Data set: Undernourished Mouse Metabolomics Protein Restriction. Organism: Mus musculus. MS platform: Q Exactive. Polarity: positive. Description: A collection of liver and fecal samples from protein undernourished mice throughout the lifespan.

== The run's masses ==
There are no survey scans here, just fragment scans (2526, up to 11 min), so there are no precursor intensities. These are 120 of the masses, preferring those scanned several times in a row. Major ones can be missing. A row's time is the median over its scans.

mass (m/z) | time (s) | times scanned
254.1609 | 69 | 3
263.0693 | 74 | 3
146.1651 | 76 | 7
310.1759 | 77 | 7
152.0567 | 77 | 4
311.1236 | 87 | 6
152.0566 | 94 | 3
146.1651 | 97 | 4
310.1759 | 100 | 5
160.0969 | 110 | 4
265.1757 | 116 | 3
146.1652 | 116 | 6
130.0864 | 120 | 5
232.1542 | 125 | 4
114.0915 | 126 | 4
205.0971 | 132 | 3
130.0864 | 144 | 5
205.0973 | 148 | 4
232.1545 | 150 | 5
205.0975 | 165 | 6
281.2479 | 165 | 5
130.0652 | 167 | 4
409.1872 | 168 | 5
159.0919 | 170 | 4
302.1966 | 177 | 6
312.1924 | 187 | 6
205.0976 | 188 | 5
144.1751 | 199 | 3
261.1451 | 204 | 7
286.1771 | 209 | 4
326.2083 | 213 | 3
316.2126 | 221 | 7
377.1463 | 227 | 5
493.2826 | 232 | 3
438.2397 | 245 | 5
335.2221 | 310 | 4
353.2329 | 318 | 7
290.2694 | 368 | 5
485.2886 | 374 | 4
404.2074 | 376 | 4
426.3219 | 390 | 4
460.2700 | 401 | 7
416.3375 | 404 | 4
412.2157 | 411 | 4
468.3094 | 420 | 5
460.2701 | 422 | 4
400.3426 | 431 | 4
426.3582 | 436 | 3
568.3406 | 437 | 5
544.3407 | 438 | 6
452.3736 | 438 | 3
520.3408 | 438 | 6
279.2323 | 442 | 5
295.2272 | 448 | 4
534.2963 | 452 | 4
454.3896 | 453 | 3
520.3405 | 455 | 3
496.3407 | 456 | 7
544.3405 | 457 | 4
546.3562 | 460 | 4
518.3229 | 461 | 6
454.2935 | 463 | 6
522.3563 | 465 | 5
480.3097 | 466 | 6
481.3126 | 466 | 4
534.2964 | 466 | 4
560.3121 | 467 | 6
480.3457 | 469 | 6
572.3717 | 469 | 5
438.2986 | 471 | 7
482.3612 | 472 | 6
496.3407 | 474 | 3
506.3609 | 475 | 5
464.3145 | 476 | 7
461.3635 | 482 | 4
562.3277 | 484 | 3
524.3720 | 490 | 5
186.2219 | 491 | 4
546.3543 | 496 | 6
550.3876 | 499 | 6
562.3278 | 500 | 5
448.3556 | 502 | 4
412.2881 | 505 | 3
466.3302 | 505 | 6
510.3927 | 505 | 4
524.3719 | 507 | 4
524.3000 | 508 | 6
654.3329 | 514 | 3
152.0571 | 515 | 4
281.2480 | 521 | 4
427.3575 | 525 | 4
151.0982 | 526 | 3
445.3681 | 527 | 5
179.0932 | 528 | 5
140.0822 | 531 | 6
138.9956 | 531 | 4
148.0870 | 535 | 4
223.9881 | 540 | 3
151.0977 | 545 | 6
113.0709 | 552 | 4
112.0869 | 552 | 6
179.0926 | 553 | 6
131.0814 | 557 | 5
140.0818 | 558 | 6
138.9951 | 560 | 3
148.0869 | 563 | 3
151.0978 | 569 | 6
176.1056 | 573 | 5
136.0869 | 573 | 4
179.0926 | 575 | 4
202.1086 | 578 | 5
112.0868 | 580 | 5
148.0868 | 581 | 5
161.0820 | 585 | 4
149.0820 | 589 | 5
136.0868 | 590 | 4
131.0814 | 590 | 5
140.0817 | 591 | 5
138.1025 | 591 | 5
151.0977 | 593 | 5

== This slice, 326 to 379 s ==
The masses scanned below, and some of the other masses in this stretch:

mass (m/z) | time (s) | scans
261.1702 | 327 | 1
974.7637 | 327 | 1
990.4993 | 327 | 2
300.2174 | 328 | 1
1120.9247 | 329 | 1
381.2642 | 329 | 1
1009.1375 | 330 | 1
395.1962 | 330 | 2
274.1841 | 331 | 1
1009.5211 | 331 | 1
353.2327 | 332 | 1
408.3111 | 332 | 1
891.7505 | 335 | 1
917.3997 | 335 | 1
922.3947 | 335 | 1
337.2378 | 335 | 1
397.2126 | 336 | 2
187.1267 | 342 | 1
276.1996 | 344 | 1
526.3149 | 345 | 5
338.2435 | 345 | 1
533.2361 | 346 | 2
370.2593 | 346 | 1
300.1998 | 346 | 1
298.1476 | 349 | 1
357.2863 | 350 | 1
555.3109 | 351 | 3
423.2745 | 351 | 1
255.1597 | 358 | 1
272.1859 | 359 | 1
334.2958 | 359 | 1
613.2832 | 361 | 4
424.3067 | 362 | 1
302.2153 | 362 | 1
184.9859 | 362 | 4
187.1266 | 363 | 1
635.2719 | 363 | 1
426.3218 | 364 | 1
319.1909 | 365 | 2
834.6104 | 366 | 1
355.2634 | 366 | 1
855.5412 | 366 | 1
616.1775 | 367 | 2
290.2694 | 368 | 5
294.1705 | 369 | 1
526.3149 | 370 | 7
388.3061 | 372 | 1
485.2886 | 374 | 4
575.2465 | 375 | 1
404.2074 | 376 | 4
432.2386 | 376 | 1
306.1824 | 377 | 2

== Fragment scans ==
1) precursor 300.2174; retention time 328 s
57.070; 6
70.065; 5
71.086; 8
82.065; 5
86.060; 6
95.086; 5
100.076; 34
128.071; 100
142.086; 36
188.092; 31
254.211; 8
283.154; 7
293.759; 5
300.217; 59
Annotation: Ion C16H30NO4+, likely [M+H]+ of C16H29NO4; structure open. Estimated probability 0.97. Likely class: Carboxylic acids and derivatives.
Ranked candidates for C16H29NO4 [M+H]+: 4-(2-ethylhexoxy)-4-oxo-2-pyrrolidin-1-ylbutanoic acid, CCCCC(CC)COC(=O)CC(C(=O)O)N1CCCC1: 0.22 | CCCCC(CC)COC(=O)CCN1CCCC1C(=O)O (in silico): 0.08 | something else: 0.70
Peaks: 57.070: C4H9+ | 70.065: C4H8N+ | 71.086: C5H11+ | 82.065: C5H8N+ | 86.060: C4H8NO+ | 95.086: C7H11+ | 100.076: C5H10NO+ | 128.071: C6H10NO2+ (C10H20O2 lost) | 142.086: C7H12NO2+ (C9H18O2 lost) | 188.092: C8H14NO4+ (C8H16 lost) | 254.211: C15H28NO2+ (CH2O2 lost) | 300.217: C16H30NO4+ (precursor)

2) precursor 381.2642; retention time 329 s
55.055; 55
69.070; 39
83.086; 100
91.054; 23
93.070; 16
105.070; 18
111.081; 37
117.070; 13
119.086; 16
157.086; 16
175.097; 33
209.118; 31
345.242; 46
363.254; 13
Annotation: The ion is C22H37O5+. Estimated probability 0.99. Likely class: Fatty Acyls.
Peaks: 55.055: C4H7+ | 69.070: C5H9+ | 83.086: C6H11+ | 91.054: C7H7+ | 93.070: C7H9+ | 105.070: C8H9+ | 111.081: C7H11O+ | 117.070: C9H9+ | 119.086: C9H11+ | 157.086: C8H13O3+ | 175.097: C8H15O4+ | 209.118: C12H17O3+ (C10H20O2 lost) | 345.242: C22H33O3+ (2 H2O lost) | 363.254: C22H35O4+ (H2O lost)

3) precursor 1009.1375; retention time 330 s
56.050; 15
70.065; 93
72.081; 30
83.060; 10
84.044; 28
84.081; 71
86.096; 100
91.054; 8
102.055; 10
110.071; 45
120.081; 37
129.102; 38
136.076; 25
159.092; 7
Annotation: Fragments with one fitting formula: 159.092 C10H11N2+, 136.076 C8H10NO+, 129.102 C6H13N2O+, 120.081 C8H10N+, 110.071 C5H8N3+, 102.055 C4H8NO2+, 91.054 C7H7+, 86.096 C5H12N+, 84.081 C5H10N+, 84.044 C4H6NO+, 83.060 C4H7N2+, 72.081 C4H10N+, 70.065 C4H8N+, 56.050 C3H6N+.

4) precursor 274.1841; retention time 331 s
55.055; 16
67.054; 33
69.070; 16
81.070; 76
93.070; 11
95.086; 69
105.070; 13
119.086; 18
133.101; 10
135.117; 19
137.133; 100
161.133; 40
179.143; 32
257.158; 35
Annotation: The ion is C14H28NO2S+. Estimated probability 0.96.
Peaks: 55.055: C4H7+ | 67.054: C5H7+ | 69.070: C5H9+ | 81.070: C6H9+ (C8H19NO2S lost) | 93.070: C7H9+ | 95.086: C7H11+ (C7H17NO2S lost) | 105.070: C8H9+ | 119.086: C9H11+ | 133.101: C10H13+ | 135.117: C10H15+ | 137.133: C10H17+ (C4H11NO2S lost) | 161.133: C12H17+ | 179.143: C12H19O+ | 257.158: C14H25O2S+ (NH3 lost)

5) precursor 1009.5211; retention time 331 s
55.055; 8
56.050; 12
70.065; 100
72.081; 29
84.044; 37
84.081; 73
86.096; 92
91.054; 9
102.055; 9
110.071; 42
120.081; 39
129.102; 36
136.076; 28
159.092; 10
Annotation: Fragments with one fitting formula: 159.092 C10H11N2+, 136.076 C8H10NO+, 129.102 C6H13N2O+, 120.081 C8H10N+, 110.071 C5H8N3+, 102.055 C4H8NO2+, 91.054 C7H7+, 86.096 C5H12N+, 84.081 C5H10N+, 84.044 C4H6NO+, 72.081 C4H10N+, 70.065 C4H8N+, 56.050 C3H6N+, 55.055 C4H7+.

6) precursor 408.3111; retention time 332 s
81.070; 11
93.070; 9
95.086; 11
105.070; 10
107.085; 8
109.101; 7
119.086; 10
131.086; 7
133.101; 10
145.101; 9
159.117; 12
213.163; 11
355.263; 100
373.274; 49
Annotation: The ion is C24H42NO4+. Estimated probability 1.00.
Ranked candidates for C24H38O4 [M+NH4]+: Apocholic acid, CC(CCC(=O)O)C1CCC2=C3CCC4CC(O)CCC4(C)C3CC(O)C21C: 0.37 | 7alpha-hydroxy-3-oxo-5beta-cholan-24-oate, CC(CCC(=O)O)C1CCC2C3C(O)CC4CC(=O)CCC4(C)C3CCC12C: 0.07 | something else: 0.56
Peaks: 81.070: C6H9+ | 93.070: C7H9+ | 95.086: C7H11+ | 105.070: C8H9+ | 107.085: C8H11+ | 109.101: C8H13+ | 119.086: C9H11+ | 131.086: C10H11+ | 133.101: C10H13+ | 145.101: C11H13+ | 159.117: C12H15+ | 213.163: C16H21+ | 355.263: C24H35O2+ (2 H2O + NH3 lost) | 373.274: C24H37O3+ (H2O + NH3 lost)

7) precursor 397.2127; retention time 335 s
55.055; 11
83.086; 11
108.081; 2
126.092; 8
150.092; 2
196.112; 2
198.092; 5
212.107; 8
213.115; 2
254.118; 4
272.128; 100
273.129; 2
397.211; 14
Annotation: The ion is C23H29N2O4+. Estimated probability 0.98.
Peaks: 55.055: C4H7+ | 83.086: C6H11+ | 126.092: C7H12NO+ | 198.092: C13H12NO+ (C10H17NO3 lost) | 212.107: C14H14NO+ (C9H15NO3 lost) | 254.118: C16H16NO2+ (C7H13NO2 lost) | 272.128: C16H18NO3+ (C7H11NO lost) | 397.211: C23H29N2O4+ (precursor)

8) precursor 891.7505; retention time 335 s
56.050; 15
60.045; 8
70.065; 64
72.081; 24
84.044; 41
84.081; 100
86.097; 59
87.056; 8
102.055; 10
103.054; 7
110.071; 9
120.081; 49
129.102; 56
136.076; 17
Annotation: Fragments with one fitting formula: 136.076 C8H10NO+, 129.102 C6H13N2O+, 120.081 C8H10N+, 110.071 C5H8N3+, 103.054 C8H7+, 102.055 C4H8NO2+, 87.056 C3H7N2O+, 86.097 C5H12N+, 84.081 C5H10N+, 84.044 C4H6NO+, 72.081 C4H10N+, 70.065 C4H8N+, 60.045 C2H6NO+, 56.050 C3H6N+.

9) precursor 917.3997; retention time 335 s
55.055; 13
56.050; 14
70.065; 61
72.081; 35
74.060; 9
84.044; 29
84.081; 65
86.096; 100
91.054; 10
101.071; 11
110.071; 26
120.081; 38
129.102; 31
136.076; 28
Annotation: Fragments with one fitting formula: 136.076 C8H10NO+, 129.102 C6H13N2O+, 120.081 C8H10N+, 110.071 C5H8N3+, 101.071 C4H9N2O+, 91.054 C7H7+, 86.096 C5H12N+, 84.081 C5H10N+, 84.044 C4H6NO+, 74.060 C3H8NO+, 72.081 C4H10N+, 70.065 C4H8N+, 56.050 C3H6N+, 55.055 C4H7+.

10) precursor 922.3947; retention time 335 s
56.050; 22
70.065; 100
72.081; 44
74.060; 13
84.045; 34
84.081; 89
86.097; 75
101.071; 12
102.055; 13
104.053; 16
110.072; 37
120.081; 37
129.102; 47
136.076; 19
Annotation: Fragments with one fitting formula: 136.076 C8H10NO+, 129.102 C6H13N2O+, 120.081 C8H10N+, 102.055 C4H8NO2+, 101.071 C4H9N2O+, 86.097 C5H12N+, 84.081 C5H10N+, 84.045 C4H6NO+, 74.060 C3H8NO+, 72.081 C4H10N+, 70.065 C4H8N+, 56.050 C3H6N+.

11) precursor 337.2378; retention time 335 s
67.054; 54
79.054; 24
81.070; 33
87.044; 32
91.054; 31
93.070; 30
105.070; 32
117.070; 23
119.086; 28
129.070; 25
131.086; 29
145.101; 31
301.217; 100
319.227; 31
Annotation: The ion is C20H33O4+. Estimated probability 1.00.
Peaks: 67.054: C5H7+ | 79.054: C6H7+ | 81.070: C6H9+ | 87.044: C4H7O2+ | 91.054: C7H7+ | 93.070: C7H9+ | 105.070: C8H9+ | 117.070: C9H9+ | 119.086: C9H11+ | 129.070: C10H9+ | 131.086: C10H11+ | 145.101: C11H13+ (C9H20O4 lost) | 301.217: C20H29O2+ (2 H2O lost) | 319.227: C20H31O3+ (H2O lost)

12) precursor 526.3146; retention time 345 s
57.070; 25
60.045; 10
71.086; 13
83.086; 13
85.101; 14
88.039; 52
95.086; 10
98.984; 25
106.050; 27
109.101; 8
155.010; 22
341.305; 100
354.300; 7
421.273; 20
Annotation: A weak lead: LPS 18:0, C24H48NO9P, [M+H]+. Estimated probability 0.69.
Peaks: 57.070: C4H9+ | 60.045: C2H6NO+ | 71.086: C5H11+ | 83.086: C6H11+ | 85.101: C6H13+ | 88.039: C3H6NO2+ | 95.086: C7H11+ | 98.984: H4O4P+ | 106.050: C3H8NO3+ | 109.101: C8H13+ | 155.010: C3H8O5P+ | 341.305: C21H41O3+ (C3H8NO6P lost) | 354.300: C21H40NO3+ (C3H9O6P lost) | 421.273: C21H42O6P+ (C3H7NO3 lost)

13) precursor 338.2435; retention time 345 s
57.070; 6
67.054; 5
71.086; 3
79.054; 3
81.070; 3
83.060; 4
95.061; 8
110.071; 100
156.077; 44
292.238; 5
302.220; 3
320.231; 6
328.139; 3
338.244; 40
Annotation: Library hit: c1nc(CC(NC(=O)CCCCCCCCCCC)C(=O)O)c[nH]1; C18H31N3O3; [M+H]+. Ambiguous: His-C12:0 fits too.
Peaks: 57.070: C4H9+ | 67.054: C5H7+ | 71.086: C5H11+ | 81.070: C6H9+ | 83.060: C4H7N2+ | 95.061: C5H7N2+ | 110.071: C5H8N3+ | 156.077: C6H10N3O2+ (C12H22O lost) | 292.238: C17H30N3O+ (CH2O2 lost) | 338.244: C18H32N3O3+ (precursor)

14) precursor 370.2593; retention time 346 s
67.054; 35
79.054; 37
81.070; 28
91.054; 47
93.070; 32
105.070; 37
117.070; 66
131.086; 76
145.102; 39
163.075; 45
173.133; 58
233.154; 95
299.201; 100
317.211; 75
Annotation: Prostaglandin E2, CCCCCC(O)C=CC1C(O)CC(=O)C1CC=CCCCC(=O)O or a close isomer (C20H32O5, [M+NH4]+). Estimated probability 0.90. Likely class: Fatty Acyls.
Ranked candidates for C20H32O5 [M+NH4]+: Prostaglandin E2, CCCCCC(O)C=CC1C(O)CC(=O)C1CC=CCCCC(=O)O: 0.34 | PGI2, CCCCCC(O)C=CC1C(O)CC2OC(=CCCCC(=O)O)CC21: 0.06 | CCCCCC=CCC(O)C=CC1C(=O)CC(O)C1CCCC(=O)O: 0.06 | CCCCC(O)CC=CC1C(O)CC(=O)C1CC=CCCCC(=O)O: 0.04 | CCCCCC(O)C=CC1C(O)CC2OCC(=CCCCC(=O)O)C21: 0.03 | something else: 0.47
Peaks: 67.054: C5H7+ | 79.054: C6H7+ | 81.070: C6H9+ | 91.054: C7H7+ | 93.070: C7H9+ | 105.070: C8H9+ | 117.070: C9H9+ | 131.086: C10H11+ | 145.102: C11H13+ | 163.075: C10H11O2+ | 173.133: C13H17+ | 299.201: C20H27O2+ | 317.211: C20H29O3+ (2 H2O + NH3 lost)

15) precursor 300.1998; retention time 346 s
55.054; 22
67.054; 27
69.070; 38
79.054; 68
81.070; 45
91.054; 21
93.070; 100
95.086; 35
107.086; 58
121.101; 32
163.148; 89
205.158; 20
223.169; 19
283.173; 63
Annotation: The ion is C16H30NO2S+. Estimated probability 0.93.
Peaks: 55.054: C4H7+ | 67.054: C5H7+ | 69.070: C5H9+ | 79.054: C6H7+ | 81.070: C6H9+ | 91.054: C7H7+ | 93.070: C7H9+ | 95.086: C7H11+ | 107.086: C8H11+ (C8H19NO2S lost) | 121.101: C9H13+ (C7H17NO2S lost) | 163.148: C12H19+ (C4H11NO2S lost) | 205.158: C14H21O+ | 223.169: C14H23O2+ (C2H7NS lost) | 283.173: C16H27O2S+ (NH3 lost)

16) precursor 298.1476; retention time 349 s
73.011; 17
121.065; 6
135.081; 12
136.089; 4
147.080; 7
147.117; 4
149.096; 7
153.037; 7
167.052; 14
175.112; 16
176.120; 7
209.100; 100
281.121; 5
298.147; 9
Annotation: Tentative composition C15H24NO3S+. Estimated probability 0.86.
Peaks: 73.011: C3H5S+ | 121.065: C8H9O+ (C7H15NO2S lost) | 135.081: C9H11O+ (C6H13NO2S lost) | 147.080: C10H11O+ (C5H13NO2S lost) | 147.117: C11H15+ (C4H9NO3S lost) | 149.096: C10H13O+ (C5H11NO2S lost) | 153.037: C8H9OS+ (C7H15NO2 lost) | 167.052: C9H11OS+ (C6H13NO2 lost) | 175.112: C12H15O+ (C3H9NO2S lost) | 209.100: C12H17OS+ (C3H7NO2 lost) | 281.121: C15H21O3S+ (NH3 lost) | 298.147: C15H24NO3S+ (precursor)

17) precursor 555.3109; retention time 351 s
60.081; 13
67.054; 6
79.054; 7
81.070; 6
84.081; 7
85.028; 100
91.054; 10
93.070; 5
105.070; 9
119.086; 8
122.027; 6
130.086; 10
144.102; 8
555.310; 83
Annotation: Fragments with one fitting formula: 144.102 C7H14NO2+, 130.086 C6H12NO2+, 119.086 C9H11+, 105.070 C8H9+, 91.054 C7H7+, 85.028 C4H5O2+, 84.081 C5H10N+, 81.070 C6H9+, 79.054 C6H7+, 67.054 C5H7+, 60.081 C3H10N+. Formula candidates: C28H47N2O7S+, score 0.48.

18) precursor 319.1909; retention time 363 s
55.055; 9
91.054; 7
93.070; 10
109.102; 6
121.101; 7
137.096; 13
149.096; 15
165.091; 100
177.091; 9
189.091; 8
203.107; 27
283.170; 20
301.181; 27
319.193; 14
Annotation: The ion is C19H27O4+. Estimated probability 1.00.
Peaks: 55.055: C4H7+ | 91.054: C7H7+ | 93.070: C7H9+ | 109.102: C8H13+ | 121.101: C9H13+ (C10H14O4 lost) | 137.096: C9H13O+ (C10H14O3 lost) | 149.096: C10H13O+ (C9H14O3 lost) | 165.091: C10H13O2+ (C9H14O2 lost) | 177.091: C11H13O2+ (C8H14O2 lost) | 189.091: C12H13O2+ (C7H14O2 lost) | 203.107: C13H15O2+ (C6H12O2 lost) | 283.170: C19H23O2+ (2 H2O lost) | 301.181: C19H25O3+ (H2O lost) | 319.193: C19H27O4+ (precursor)

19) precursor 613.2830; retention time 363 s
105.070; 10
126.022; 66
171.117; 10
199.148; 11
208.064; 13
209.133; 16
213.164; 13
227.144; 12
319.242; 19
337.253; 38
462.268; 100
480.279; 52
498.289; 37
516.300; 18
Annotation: The ion is C26H49N2O10S2+. Estimated probability 0.97. Likely class: Steroids and steroid derivatives.
Peaks: 105.070: C8H9+ | 126.022: C2H8NO3S+ | 171.117: C13H15+ | 199.148: C15H19+ | 208.064: C7H14NO4S+ | 213.164: C16H21+ | 227.144: C16H19O+ | 480.279: C22H42NO10+ (C4H7NS2 lost) | 516.300: C26H46NO7S+ (H3NO3S lost)

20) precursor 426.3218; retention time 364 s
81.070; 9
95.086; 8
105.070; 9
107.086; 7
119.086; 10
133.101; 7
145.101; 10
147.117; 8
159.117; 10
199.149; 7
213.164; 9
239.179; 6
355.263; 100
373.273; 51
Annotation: Putatively cholic acid (C24H40O5, [M+NH4]+): CC(CCC(=O)O)C1CCC2C3C(O)CC4CC(O)CCC4(C)C3CC(O)C12C.
Peaks: 81.070: C6H9+ | 95.086: C7H11+ | 105.070: C8H9+ | 107.086: C8H11+ | 119.086: C9H11+ | 133.101: C10H13+ | 145.101: C11H13+ | 147.117: C11H15+ | 159.117: C12H15+ | 199.149: C15H19+ | 213.164: C16H21+ | 355.263: C24H35O2+ | 373.273: C24H37O3+ (2 H2O + NH3 lost)

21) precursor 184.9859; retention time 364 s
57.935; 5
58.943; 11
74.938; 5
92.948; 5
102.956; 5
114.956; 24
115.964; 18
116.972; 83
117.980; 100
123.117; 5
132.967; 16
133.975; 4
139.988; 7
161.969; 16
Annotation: Likely inorganic or metal-containing ion. Estimated probability 0.80.

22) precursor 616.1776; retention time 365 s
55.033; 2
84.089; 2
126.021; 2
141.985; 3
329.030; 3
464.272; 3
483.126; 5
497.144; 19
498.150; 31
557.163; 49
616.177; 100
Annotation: Formula candidates: C28H30N3O13+, score 0.13.

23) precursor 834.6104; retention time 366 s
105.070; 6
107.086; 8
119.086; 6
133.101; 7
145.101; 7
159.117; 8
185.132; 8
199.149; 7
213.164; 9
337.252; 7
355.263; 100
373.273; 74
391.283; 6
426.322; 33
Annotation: Appears at about the same time as scan 20, and together they fit one molecule, C24H40O5, as [M+NH4]+ there and [2M+NH4]+ here. [2M+NH4]+ of C24H40O5; best candidate, uncertain: cholic acid, CC(CCC(=O)O)C1CCC2C3C(O)CC4CC(O)CCC4(C)C3CC(O)C12C. Estimated probability 0.53. Likely class: Steroids and steroid derivatives. Another ion of the same compound would help confirm this.
Peaks: 105.070: C8H9+ | 107.086: C8H11+ | 119.086: C9H11+ | 133.101: C10H13+ | 145.101: C11H13+ | 159.117: C12H15+ | 185.132: C14H17+ | 199.149: C15H19+ | 213.164: C16H21+ | 337.252: C24H33O+ | 355.263: C24H35O2+ | 373.273: C24H37O3+ | 391.283: C24H39O4+ | 426.322: C24H44NO5+

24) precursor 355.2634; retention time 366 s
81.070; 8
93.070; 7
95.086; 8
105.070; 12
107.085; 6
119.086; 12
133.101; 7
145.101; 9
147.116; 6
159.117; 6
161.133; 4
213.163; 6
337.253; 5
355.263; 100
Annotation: The ion is C24H35O2+. Estimated probability 1.00. Likely class: Steroids and steroid derivatives. Possibly formed in the source.
Peaks: 81.070: C6H9+ | 93.070: C7H9+ | 95.086: C7H11+ | 105.070: C8H9+ | 107.085: C8H11+ | 119.086: C9H11+ | 133.101: C10H13+ | 145.101: C11H13+ | 147.116: C11H15+ | 159.117: C12H15+ (C12H20O2 lost) | 161.133: C12H17+ (C12H18O2 lost) | 213.163: C16H21+ (C8H14O2 lost) | 337.253: C24H33O+ (H2O lost) | 355.263: C24H35O2+ (precursor)

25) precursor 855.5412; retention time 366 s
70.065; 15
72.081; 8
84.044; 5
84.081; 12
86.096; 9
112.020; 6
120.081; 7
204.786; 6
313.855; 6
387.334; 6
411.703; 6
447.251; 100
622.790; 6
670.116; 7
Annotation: Elutes with scan 20, and together they fit one molecule, C24H40O5, as [M+NH4]+ there and [2M+K]+ here. Without that clue: Fragments with one fitting formula: 120.081 C8H10N+, 86.096 C5H12N+, 84.081 C5H10N+, 84.044 C4H6NO+, 72.081 C4H10N+, 70.065 C4H8N+.

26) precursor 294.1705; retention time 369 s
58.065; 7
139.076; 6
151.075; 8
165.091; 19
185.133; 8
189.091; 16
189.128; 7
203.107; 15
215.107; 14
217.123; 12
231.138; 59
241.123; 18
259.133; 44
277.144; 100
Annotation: The ion is C16H24NO4+. Estimated probability 1.00.
Peaks: 139.076: C8H11O2+ (C8H13NO2 lost) | 151.075: C9H11O2+ (C7H13NO2 lost) | 165.091: C10H13O2+ (C6H11NO2 lost) | 185.133: C14H17+ (C2H7NO4 lost) | 189.091: C12H13O2+ (C4H11NO2 lost) | 189.128: C13H17O+ (C3H7NO3 lost) | 203.107: C13H15O2+ (C3H9NO2 lost) | 215.107: C14H15O2+ | 217.123: C14H17O2+ (C2H7NO2 lost) | 231.138: C15H19O2+ (CH5NO2 lost) | 241.123: C16H17O2+ (2 H2O + NH3 lost) | 259.133: C16H19O3+ (H2O + NH3 lost) | 277.144: C16H21O4+ (NH3 lost)

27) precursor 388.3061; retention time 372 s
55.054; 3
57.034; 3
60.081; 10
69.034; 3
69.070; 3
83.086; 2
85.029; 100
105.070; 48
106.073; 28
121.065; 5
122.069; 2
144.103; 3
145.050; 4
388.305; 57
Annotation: CAR 14:0;O, C21H41NO5, [M+H]+; acylcarnitine by its class-specific fragments. The places of the oxygens and of any double bond are not determined.
Peaks: 60.081: C3H10N+ | 85.029: C4H5O2+ | 105.070: C8H9+ | 121.065: C8H9O+ | 388.305: C21H42NO5+ (precursor)

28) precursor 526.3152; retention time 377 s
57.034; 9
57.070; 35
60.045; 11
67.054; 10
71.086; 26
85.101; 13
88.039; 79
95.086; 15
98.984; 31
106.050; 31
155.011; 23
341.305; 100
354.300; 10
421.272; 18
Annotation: A weak lead: LPS 18:0, C24H48NO9P, [M+H]+. Estimated probability 0.70.
Peaks: 57.034: C3H5O+ | 57.070: C4H9+ | 60.045: C2H6NO+ | 67.054: C5H7+ | 71.086: C5H11+ | 85.101: C6H13+ | 88.039: C3H6NO2+ | 95.086: C7H11+ | 98.984: H4O4P+ | 106.050: C3H8NO3+ | 155.011: C3H8O5P+ | 341.305: C21H41O3+ (C3H8NO6P lost) | 354.300: C21H40NO3+ (C3H9O6P lost) | 421.272: C21H42O6P+ (C3H7NO3 lost)

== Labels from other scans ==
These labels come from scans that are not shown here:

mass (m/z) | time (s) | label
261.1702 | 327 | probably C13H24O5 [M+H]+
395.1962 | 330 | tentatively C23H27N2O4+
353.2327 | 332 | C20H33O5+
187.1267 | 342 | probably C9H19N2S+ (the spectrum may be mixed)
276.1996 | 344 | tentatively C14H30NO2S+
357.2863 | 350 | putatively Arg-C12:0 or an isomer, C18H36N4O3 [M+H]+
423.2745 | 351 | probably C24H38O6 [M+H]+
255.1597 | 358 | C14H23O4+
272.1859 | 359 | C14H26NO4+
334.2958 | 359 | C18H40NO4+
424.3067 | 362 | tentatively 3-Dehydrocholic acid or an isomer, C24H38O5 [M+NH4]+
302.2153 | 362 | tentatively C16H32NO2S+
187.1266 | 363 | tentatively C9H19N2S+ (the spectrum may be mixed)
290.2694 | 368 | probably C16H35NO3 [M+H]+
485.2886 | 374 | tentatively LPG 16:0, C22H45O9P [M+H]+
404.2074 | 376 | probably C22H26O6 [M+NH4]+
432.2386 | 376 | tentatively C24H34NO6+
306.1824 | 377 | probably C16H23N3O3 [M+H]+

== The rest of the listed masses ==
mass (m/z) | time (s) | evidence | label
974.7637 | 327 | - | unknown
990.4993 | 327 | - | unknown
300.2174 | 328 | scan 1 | probably C16H29NO4 [M+H]+
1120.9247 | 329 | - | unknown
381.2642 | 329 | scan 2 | C22H37O5+
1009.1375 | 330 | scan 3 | unknown
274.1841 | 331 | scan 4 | C14H28NO2S+
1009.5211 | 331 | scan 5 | unknown
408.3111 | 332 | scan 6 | C24H42NO4+
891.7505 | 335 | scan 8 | unknown
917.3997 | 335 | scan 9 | unknown
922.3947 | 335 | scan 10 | unknown
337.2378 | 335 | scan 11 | C20H33O4+
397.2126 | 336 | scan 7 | C23H29N2O4+
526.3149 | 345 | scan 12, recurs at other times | tentatively LPS 18:0, C24H48NO9P [M+H]+ (perhaps background, or a peak's tail)
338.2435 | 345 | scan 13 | putatively CCCCCCCCCCCC(=O)NC(Cc1c[nH]cn1)C(=O)O or an isomer, C18H31N3O3 [M+H]+
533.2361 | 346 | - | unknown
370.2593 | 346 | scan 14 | Prostaglandin E2 or an isomer, C20H32O5 [M+NH4]+
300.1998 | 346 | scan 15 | C16H30NO2S+
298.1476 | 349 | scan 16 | tentatively C15H24NO3S+
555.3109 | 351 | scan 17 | unknown
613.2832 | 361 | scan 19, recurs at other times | C26H49N2O10S2+ (perhaps background, or a peak's tail)
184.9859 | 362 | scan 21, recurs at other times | probably an inorganic or metal-containing ion (perhaps background, or a peak's tail)
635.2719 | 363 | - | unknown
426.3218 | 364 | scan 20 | putatively cholic acid, C24H40O5 [M+NH4]+
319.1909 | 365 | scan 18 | C19H27O4+
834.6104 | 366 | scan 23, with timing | probably [2M+NH4]+ of the molecule that gives 426.3218 (putatively cholic acid)
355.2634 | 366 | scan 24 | C24H35O2+
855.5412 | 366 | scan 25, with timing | probably [2M+K]+ of the molecule that gives 426.3218 (putatively cholic acid)
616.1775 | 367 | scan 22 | unknown
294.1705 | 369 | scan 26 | C16H24NO4+
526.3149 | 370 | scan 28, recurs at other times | tentatively LPS 18:0, C24H48NO9P [M+H]+ (perhaps background, or a peak's tail)
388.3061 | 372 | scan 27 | CAR 14:0;O, C21H41NO5 [M+H]+
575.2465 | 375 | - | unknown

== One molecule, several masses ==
- At 364 s, 3 masses probably come from one molecule, putatively cholic acid (C24H40O5): 426.3218 [M+NH4]+, 834.6104 [2M+NH4]+ and 855.5412 [2M+K]+.